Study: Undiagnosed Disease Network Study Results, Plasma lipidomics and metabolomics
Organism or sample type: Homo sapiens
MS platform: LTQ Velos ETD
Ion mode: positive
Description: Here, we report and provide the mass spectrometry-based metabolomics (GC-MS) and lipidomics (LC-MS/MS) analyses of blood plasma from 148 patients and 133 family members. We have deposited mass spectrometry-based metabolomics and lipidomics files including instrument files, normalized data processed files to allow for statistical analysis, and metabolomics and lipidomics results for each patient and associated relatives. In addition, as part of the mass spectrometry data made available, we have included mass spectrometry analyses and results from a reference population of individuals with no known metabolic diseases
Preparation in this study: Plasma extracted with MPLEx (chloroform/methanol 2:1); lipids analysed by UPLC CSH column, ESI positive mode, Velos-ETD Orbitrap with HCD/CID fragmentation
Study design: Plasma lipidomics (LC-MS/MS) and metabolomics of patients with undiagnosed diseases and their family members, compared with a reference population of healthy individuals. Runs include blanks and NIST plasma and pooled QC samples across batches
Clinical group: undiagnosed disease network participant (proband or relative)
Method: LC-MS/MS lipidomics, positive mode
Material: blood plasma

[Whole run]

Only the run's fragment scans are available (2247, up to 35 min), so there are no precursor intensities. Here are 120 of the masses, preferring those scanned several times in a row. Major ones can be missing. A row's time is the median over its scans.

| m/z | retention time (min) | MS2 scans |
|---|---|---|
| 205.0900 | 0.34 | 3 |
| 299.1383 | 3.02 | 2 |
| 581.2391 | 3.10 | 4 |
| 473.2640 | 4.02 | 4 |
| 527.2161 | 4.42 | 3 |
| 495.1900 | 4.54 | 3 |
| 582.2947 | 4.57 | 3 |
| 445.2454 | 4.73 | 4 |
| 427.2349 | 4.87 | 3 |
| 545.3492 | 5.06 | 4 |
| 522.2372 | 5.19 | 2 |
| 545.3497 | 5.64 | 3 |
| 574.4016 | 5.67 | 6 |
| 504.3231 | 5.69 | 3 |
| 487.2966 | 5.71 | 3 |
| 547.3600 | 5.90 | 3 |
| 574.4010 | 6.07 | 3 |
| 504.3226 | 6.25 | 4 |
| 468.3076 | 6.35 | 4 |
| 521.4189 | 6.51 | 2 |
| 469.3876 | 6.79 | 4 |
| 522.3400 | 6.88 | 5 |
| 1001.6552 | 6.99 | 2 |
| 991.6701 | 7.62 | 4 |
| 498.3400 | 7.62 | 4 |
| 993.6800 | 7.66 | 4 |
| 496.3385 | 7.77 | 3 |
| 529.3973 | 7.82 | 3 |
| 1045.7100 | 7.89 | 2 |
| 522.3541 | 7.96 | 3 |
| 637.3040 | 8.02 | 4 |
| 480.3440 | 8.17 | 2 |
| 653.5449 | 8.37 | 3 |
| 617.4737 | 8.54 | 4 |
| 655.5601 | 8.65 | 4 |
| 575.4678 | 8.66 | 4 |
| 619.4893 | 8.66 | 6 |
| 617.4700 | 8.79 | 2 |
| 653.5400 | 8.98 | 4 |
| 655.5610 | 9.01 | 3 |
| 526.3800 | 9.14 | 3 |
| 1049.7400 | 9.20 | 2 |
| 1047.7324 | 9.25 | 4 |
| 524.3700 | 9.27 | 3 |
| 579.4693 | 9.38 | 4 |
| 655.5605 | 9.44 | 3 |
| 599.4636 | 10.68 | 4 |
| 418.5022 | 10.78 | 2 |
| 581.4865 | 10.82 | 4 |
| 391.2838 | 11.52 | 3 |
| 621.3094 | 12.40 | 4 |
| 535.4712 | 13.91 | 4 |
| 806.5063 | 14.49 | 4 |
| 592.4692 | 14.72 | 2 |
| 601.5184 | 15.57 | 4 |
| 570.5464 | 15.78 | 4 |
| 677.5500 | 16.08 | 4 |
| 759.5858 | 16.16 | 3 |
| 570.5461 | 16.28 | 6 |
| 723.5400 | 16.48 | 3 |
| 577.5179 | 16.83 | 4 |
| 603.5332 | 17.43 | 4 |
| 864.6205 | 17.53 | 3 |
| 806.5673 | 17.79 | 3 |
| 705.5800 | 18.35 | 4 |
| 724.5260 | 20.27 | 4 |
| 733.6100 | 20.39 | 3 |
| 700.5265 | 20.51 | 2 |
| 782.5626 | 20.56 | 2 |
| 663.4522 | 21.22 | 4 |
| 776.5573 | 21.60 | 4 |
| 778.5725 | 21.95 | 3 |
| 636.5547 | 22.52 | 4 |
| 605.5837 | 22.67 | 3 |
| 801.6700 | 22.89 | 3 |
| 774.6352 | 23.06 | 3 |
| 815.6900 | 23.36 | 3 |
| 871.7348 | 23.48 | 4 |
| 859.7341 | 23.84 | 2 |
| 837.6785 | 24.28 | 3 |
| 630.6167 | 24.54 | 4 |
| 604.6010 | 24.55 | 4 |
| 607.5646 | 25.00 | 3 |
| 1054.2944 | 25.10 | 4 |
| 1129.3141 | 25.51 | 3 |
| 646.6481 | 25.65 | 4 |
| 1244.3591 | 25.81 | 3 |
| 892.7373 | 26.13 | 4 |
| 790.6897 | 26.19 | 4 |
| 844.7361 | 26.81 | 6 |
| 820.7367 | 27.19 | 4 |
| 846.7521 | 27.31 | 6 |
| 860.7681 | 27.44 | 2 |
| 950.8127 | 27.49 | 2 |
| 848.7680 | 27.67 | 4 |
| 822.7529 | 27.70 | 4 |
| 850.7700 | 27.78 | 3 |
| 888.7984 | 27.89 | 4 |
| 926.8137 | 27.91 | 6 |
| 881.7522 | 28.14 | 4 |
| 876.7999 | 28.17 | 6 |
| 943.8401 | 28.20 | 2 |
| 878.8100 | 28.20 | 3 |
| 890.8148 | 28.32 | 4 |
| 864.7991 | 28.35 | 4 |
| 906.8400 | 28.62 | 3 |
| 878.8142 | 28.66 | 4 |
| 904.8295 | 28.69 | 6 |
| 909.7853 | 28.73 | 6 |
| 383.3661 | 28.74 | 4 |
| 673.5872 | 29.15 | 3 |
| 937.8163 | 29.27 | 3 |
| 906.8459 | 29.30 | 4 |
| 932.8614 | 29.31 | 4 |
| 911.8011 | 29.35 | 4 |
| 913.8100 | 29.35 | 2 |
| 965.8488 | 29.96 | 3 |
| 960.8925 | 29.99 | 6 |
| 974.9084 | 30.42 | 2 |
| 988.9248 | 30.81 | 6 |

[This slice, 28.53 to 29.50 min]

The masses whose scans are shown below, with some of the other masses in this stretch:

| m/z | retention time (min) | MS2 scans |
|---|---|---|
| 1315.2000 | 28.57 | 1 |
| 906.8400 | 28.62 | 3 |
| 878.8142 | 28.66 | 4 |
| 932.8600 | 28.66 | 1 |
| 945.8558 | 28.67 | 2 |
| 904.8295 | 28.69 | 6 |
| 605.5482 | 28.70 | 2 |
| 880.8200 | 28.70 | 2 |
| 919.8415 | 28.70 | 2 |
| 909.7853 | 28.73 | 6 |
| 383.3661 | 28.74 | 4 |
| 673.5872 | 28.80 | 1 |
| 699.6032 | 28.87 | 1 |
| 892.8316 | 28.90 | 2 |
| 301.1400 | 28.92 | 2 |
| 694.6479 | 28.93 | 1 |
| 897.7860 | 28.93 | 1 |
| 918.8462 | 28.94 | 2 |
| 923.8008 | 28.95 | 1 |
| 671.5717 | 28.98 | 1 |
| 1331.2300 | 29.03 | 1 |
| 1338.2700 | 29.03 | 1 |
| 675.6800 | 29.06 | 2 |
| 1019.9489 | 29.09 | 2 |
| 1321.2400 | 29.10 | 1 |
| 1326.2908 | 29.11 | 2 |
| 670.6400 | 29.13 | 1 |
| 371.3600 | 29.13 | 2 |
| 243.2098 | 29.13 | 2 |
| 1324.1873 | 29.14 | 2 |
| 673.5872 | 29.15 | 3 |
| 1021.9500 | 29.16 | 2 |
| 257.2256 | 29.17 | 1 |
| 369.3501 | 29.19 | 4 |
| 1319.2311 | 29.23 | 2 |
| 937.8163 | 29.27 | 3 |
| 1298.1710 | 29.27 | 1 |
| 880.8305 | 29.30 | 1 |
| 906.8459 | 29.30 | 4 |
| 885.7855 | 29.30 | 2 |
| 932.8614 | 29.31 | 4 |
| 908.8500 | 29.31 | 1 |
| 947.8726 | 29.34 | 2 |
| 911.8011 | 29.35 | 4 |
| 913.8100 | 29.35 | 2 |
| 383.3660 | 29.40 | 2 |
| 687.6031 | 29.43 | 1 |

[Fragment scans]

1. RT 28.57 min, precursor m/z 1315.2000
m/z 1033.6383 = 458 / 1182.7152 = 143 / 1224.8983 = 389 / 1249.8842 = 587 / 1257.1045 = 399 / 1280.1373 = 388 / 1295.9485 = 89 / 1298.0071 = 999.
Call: Composition C90H156NO4+; not identified further. Another ion of the same compound would help confirm this. Some main peaks are unassigned, so the spectrum may be mixed.

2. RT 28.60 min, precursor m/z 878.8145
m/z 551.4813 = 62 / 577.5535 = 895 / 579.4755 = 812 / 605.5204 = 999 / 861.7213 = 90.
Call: Composition C55H108NO6+; not identified further. This scan alone may not settle the call. Some main peaks are unassigned, so the spectrum may be mixed.

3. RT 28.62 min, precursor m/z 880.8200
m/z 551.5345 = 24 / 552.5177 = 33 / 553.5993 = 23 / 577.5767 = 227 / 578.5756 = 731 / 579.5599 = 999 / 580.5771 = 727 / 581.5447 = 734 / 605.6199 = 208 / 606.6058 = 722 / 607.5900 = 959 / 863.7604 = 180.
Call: Tentative composition C55H108NO6+. The selected precursor is its M+2 isotope peak.

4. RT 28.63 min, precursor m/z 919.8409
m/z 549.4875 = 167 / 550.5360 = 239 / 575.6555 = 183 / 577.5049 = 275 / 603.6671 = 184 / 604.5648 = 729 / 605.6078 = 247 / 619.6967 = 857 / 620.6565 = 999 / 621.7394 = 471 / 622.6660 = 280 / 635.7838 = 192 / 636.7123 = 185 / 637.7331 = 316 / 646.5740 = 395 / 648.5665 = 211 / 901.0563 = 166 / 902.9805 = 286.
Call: Tentative composition C57H111N2O6+. Another ion of the same compound would help confirm this.
Assigned peaks:
- 549.4875 C35H65O4+
- 577.5049 C36H67NO4+•
- 604.5648 C39H74NO3+
- 646.5740 C41H76NO4+
- 648.5665 C41H76O5+•

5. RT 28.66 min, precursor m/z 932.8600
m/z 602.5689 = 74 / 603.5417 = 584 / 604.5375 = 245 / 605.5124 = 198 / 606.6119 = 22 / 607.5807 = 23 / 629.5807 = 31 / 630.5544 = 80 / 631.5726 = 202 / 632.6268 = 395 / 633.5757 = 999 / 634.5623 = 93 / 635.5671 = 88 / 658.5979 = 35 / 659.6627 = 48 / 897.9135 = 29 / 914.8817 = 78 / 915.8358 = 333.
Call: Composition C59H114NO6+; not identified further.

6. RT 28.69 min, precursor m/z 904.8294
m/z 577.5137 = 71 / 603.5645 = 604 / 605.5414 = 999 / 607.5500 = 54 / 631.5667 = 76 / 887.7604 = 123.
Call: Composition C57H110NO6+; not identified further.

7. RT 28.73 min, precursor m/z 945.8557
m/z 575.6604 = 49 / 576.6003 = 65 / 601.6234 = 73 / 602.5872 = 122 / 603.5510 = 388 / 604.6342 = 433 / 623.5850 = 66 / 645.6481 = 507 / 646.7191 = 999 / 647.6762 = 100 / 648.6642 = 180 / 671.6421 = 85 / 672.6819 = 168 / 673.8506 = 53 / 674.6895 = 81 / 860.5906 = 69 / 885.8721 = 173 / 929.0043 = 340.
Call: Tentative composition C59H113N2O6+. Another ion of the same compound would help confirm this.

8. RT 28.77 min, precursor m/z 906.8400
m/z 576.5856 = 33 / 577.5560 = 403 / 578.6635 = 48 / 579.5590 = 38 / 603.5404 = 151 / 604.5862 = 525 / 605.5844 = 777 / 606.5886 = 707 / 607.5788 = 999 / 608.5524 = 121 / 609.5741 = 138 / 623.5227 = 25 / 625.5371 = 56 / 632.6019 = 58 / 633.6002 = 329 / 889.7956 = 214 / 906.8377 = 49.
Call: Tentative composition C57H110NO6+. The selected precursor is its M+2 isotope peak.

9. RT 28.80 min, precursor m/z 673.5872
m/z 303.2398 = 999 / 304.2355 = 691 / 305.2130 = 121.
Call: Composition C45H78NaO2+; not identified further. This scan alone may not settle the call.

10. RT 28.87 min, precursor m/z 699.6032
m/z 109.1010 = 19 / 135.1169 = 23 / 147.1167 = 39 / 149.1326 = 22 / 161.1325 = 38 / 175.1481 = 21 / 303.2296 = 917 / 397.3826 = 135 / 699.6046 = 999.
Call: [M+Na]+ of C47H80O2; probably SE 29:1/18:2, CCCCCC=CCC=CCCCCCCCC(=O)OC1CCC2(C)C(=CCC3C2CCC2(C)C(C(C)CCC(CC)C(C)C)CCC32)C1 or a near isomer. Likely class: Steroids and steroid derivatives.
Assigned peaks:
- 147.1167 C11H15+
- 161.1325 C12H17+
- 303.2296 C18H32NaO2+
- 397.3826 C29H49+
- 699.6046 precursor

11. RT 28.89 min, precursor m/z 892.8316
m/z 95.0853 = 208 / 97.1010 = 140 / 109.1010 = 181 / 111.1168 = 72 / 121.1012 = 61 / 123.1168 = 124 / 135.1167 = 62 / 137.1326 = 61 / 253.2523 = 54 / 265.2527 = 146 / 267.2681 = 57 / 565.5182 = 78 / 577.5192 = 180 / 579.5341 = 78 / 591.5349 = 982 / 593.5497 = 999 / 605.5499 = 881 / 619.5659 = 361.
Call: Level 3: TG 53:1 | C56H106O6 | [M+NH4]+.
Assigned peaks:
- 95.0853 C7H11+
- 97.1010 C7H13+
- 109.1010 C8H13+
- 111.1168 C8H15+
- 121.1012 C9H13+
- 123.1168 C9H15+
- 135.1167 C10H15+
- 137.1326 C10H17+
- 253.2523 C17H33O+
- 265.2527 C18H33O+
- 267.2681 C18H35O+
- 565.5182 C36H69O4+
- 577.5192 C37H69O4+
- 579.5341 C37H71O4+
- 591.5349 C38H71O4+
- 593.5497 C38H73O4+
- 605.5499 C39H73O4+
- 619.5659 C40H75O4+

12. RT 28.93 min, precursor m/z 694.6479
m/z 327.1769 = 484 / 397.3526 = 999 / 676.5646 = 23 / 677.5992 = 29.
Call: Elutes with scan 10, and the two masses fit one molecule, C47H80O2, as [M+Na]+ there and [M+NH4]+ here. That would make the ion C47H84NO2+.

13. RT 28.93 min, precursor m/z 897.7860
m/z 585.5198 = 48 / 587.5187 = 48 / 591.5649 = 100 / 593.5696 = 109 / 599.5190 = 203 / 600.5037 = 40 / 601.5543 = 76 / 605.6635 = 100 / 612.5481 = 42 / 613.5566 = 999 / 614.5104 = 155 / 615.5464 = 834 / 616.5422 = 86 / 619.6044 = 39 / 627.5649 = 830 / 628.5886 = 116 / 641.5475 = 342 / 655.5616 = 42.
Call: Comes out with scan 11, and together they fit one molecule, C56H106O6, as [M+NH4]+ there and [M+Na]+ here. So this ion is probably C56H106NaO6+.

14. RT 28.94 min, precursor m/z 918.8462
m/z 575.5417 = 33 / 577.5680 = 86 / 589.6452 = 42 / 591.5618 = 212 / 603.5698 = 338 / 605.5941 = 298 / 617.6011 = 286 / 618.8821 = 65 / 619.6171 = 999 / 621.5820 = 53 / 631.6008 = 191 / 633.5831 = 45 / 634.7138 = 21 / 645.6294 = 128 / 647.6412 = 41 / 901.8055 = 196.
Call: Tentative composition C58H112NO6+.

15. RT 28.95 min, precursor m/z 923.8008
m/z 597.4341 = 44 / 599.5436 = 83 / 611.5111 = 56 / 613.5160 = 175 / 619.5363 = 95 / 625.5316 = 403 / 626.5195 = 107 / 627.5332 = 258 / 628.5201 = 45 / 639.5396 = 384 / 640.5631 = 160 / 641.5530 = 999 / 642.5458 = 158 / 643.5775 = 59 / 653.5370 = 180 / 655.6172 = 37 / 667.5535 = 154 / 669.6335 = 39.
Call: Tentative composition C60H107O6+. This scan alone may not settle the call.

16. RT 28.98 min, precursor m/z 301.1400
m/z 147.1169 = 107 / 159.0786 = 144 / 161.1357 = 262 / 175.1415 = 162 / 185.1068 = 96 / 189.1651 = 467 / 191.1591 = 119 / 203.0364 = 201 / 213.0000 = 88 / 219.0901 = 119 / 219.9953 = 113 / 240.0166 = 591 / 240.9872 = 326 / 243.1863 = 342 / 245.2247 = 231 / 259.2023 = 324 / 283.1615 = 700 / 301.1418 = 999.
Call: Tentative composition C16H22NaO4+. This scan alone may not settle the call. Some main peaks are unassigned, so the spectrum may be mixed.

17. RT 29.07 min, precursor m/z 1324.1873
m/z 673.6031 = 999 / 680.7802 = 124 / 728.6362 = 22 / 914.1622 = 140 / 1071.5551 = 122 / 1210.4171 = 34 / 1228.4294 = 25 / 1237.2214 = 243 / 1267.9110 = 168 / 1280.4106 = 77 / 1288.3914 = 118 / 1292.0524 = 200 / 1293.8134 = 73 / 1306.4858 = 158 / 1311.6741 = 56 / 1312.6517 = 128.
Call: Composition C90H156NaO4+; not identified further. Another ion of the same compound would help confirm this. Some main peaks are unassigned, so the spectrum may be mixed.

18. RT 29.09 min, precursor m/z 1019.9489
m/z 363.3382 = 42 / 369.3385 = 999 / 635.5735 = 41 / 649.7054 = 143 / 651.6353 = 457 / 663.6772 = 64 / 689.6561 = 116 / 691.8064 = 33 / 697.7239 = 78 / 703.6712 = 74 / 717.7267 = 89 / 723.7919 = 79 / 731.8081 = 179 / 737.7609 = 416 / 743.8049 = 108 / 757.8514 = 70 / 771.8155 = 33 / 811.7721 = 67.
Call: Tentative composition C72H123O2+. This scan alone may not settle the call. Some main peaks are unassigned, so the spectrum may be mixed.

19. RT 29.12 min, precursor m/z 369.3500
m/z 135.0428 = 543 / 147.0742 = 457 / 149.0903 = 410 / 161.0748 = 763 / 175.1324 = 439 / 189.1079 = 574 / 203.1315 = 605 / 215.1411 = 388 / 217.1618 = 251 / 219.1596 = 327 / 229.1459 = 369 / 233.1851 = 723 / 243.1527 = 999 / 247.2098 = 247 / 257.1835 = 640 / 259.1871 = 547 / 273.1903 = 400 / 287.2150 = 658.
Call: Composition C27H45+; not identified further. This scan alone may not settle the call. Some main peaks are unassigned, so the spectrum may be mixed.

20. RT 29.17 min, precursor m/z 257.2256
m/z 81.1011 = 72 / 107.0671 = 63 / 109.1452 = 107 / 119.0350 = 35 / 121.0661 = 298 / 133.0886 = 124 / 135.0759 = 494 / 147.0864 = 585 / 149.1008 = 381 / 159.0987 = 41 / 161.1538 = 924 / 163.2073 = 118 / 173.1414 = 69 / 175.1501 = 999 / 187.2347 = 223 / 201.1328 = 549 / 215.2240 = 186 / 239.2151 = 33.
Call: Composition C19H29+; not identified further. This scan alone may not settle the call. Some main peaks are unassigned, so the spectrum may be mixed.

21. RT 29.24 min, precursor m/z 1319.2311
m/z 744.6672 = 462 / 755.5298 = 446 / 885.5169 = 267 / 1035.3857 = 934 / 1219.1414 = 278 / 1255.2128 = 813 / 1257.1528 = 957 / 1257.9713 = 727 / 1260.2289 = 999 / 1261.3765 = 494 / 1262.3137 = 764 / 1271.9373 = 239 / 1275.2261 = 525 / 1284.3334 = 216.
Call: Tentative composition C90H160NO4+. Another ion of the same compound would help confirm this.

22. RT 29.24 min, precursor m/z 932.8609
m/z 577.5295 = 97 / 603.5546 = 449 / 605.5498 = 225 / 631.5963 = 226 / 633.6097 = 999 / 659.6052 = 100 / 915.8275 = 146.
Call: Tentative composition C59H114NO6+.

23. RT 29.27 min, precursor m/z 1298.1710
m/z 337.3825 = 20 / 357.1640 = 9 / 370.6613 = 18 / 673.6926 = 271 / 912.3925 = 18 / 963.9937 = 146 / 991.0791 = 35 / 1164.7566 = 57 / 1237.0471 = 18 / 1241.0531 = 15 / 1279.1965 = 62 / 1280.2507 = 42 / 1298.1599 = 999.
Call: Composition C90H153O4+; not identified further. Another ion of the same compound would help confirm this.

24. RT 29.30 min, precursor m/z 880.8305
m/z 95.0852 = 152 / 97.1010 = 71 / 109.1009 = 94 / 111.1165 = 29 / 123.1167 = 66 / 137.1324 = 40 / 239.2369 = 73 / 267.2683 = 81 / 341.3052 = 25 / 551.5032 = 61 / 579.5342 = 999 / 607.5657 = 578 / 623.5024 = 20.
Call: Level 3: TG 52:0 | C55H106O6 | [M+NH4]+. Sum composition; the individual chains are not resolved.
Assigned peaks:
- 95.0852 C7H11+
- 97.1010 C7H13+
- 109.1009 C8H13+
- 123.1167 C9H15+
- 137.1324 C10H17+
- 239.2369 C16H31O+
- 267.2683 C18H35O+
- 551.5032 C35H67O4+
- 579.5342 C37H71O4+
- 607.5657 C39H75O4+

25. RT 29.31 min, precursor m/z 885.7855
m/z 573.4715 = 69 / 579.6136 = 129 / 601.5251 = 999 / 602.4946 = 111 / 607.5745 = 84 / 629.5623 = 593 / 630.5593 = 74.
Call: Elutes with scan 24, and together they fit one molecule, C55H106O6, as [M+NH4]+ there and [M+Na]+ here. The ion is then C55H106NaO6+.

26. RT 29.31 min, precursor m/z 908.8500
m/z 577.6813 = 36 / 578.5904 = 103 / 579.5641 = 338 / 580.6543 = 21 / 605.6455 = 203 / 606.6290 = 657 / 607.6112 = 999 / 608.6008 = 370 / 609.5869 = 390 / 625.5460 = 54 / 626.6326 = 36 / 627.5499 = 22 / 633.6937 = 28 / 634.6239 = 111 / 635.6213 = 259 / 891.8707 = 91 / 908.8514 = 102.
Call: Tentative composition C57H112NO6+. The selected precursor is its M+2 isotope peak.

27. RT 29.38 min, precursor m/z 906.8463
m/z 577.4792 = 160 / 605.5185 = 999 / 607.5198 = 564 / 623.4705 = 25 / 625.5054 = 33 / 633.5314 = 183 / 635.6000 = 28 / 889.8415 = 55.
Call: Tentative composition C57H112NO6+. Some main peaks are unassigned, so the spectrum may be mixed.

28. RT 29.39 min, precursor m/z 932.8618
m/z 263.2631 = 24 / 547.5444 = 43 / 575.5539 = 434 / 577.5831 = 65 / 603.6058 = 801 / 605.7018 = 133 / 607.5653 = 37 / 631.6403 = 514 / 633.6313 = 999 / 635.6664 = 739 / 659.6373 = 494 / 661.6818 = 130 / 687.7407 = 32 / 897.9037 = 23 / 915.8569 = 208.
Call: Composition C59H114NO6+; not identified further.

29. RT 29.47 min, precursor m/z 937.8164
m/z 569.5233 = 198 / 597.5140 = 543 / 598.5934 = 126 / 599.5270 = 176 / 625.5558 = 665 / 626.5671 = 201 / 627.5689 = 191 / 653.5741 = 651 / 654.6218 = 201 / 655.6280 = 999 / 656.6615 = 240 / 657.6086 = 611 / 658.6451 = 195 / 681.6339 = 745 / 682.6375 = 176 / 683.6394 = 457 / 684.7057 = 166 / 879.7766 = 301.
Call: Composition C59H110NaO6+; not identified further. This scan alone may not settle the call.

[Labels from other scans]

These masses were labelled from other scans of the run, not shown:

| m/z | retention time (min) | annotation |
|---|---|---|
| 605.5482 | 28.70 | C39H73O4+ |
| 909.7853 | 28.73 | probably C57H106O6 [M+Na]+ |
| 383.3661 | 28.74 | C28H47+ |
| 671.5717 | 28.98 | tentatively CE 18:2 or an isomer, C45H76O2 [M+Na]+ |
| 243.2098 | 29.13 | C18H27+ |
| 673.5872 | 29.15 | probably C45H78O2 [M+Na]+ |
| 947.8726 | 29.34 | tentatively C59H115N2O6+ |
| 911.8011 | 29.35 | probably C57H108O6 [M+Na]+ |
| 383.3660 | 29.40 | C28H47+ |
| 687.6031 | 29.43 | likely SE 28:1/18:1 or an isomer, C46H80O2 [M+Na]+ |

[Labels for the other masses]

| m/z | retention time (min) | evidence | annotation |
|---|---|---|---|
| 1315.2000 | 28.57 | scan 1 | probably C90H156NO4+ (the spectrum may be mixed) |
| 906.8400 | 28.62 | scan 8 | perhaps an isotope peak of C57H110NO6+ |
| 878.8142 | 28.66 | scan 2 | probably C55H108NO6+ (the spectrum may be mixed) |
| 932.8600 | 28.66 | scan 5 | probably C59H114NO6+ |
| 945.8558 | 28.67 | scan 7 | tentatively C59H113N2O6+ |
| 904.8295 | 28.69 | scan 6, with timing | probably [M+NH4]+ of the molecule that gives 909.7853 (C57H106O6) |
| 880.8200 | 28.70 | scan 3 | perhaps an isotope peak of C55H108NO6+ |
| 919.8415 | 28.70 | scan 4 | tentatively C57H111N2O6+ |
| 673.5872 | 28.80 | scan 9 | probably C45H78NaO2+ |
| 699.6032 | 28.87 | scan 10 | likely SE 29:1/18:2 or an isomer, C47H80O2 [M+Na]+ |
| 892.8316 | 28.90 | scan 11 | TG 53:1, C56H106O6 [M+NH4]+ |
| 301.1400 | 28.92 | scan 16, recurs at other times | tentatively C16H22NaO4+ (the spectrum may be mixed) (perhaps background, or a peak's tail) |
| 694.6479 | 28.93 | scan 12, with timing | probably [M+NH4]+ of the molecule that gives 699.6032 (likely SE 29:1/18:2 or an isomer) |
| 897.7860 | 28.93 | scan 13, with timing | probably [M+Na]+ of the molecule that gives 892.8316 (TG 53:1) |
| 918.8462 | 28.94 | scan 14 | tentatively C58H112NO6+ |
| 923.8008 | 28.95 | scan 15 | tentatively C60H107O6+ |
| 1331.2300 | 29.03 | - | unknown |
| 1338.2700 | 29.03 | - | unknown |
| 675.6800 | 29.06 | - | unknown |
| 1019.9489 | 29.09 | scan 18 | tentatively C72H123O2+ (the spectrum may be mixed) |
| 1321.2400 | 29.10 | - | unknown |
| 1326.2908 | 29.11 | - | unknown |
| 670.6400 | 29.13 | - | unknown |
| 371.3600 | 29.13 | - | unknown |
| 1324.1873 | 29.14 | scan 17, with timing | probably [2M+Na]+ of the molecule that gives 673.5872 (C45H78O2) |
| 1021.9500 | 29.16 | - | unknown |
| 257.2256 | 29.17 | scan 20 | probably C19H29+ (the spectrum may be mixed) |
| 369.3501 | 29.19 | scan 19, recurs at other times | probably C27H45+ (the spectrum may be mixed) (perhaps background, or a peak's tail) |
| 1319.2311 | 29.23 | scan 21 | tentatively C90H160NO4+ |
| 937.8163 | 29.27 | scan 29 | probably C59H110NaO6+ |
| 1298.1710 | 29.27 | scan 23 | probably C90H153O4+ |
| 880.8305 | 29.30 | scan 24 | TG 52:0, C55H106O6 [M+NH4]+ |
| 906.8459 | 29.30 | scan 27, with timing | probably [M+NH4]+ of the molecule that gives 911.8011 (C57H108O6) |
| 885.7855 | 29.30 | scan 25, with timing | probably [M+Na]+ of the molecule that gives 880.8305 (TG 52:0) |
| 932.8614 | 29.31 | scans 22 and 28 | tentatively C59H114NO6+ |
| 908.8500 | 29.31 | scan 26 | perhaps an isotope peak of C57H112NO6+ |
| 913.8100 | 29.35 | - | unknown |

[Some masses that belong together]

- At 28.73 min, 2 masses probably come from one molecule, C57H106O6: 909.7853 [M+Na]+ and 904.8295 [M+NH4]+.
- At 28.87 min, 2 masses probably come from one molecule, likely SE 29:1/18:2 or an isomer (C47H80O2): 699.6032 [M+Na]+ and 694.6479 [M+NH4]+.
- At 28.90 min, 2 masses probably come from one molecule, TG 53:1 (C56H106O6): 892.8316 [M+NH4]+ and 897.7860 [M+Na]+.
- At 29.15 min, 2 masses probably come from one molecule, C45H78O2: 673.5872 [M+Na]+ and 1324.1873 [2M+Na]+.
- At 29.30 min, 2 masses probably come from one molecule, TG 52:0 (C55H106O6): 880.8305 [M+NH4]+ and 885.7855 [M+Na]+.
- At 29.35 min, 2 masses probably come from one molecule, C57H108O6: 911.8011 [M+Na]+ and 906.8459 [M+NH4]+.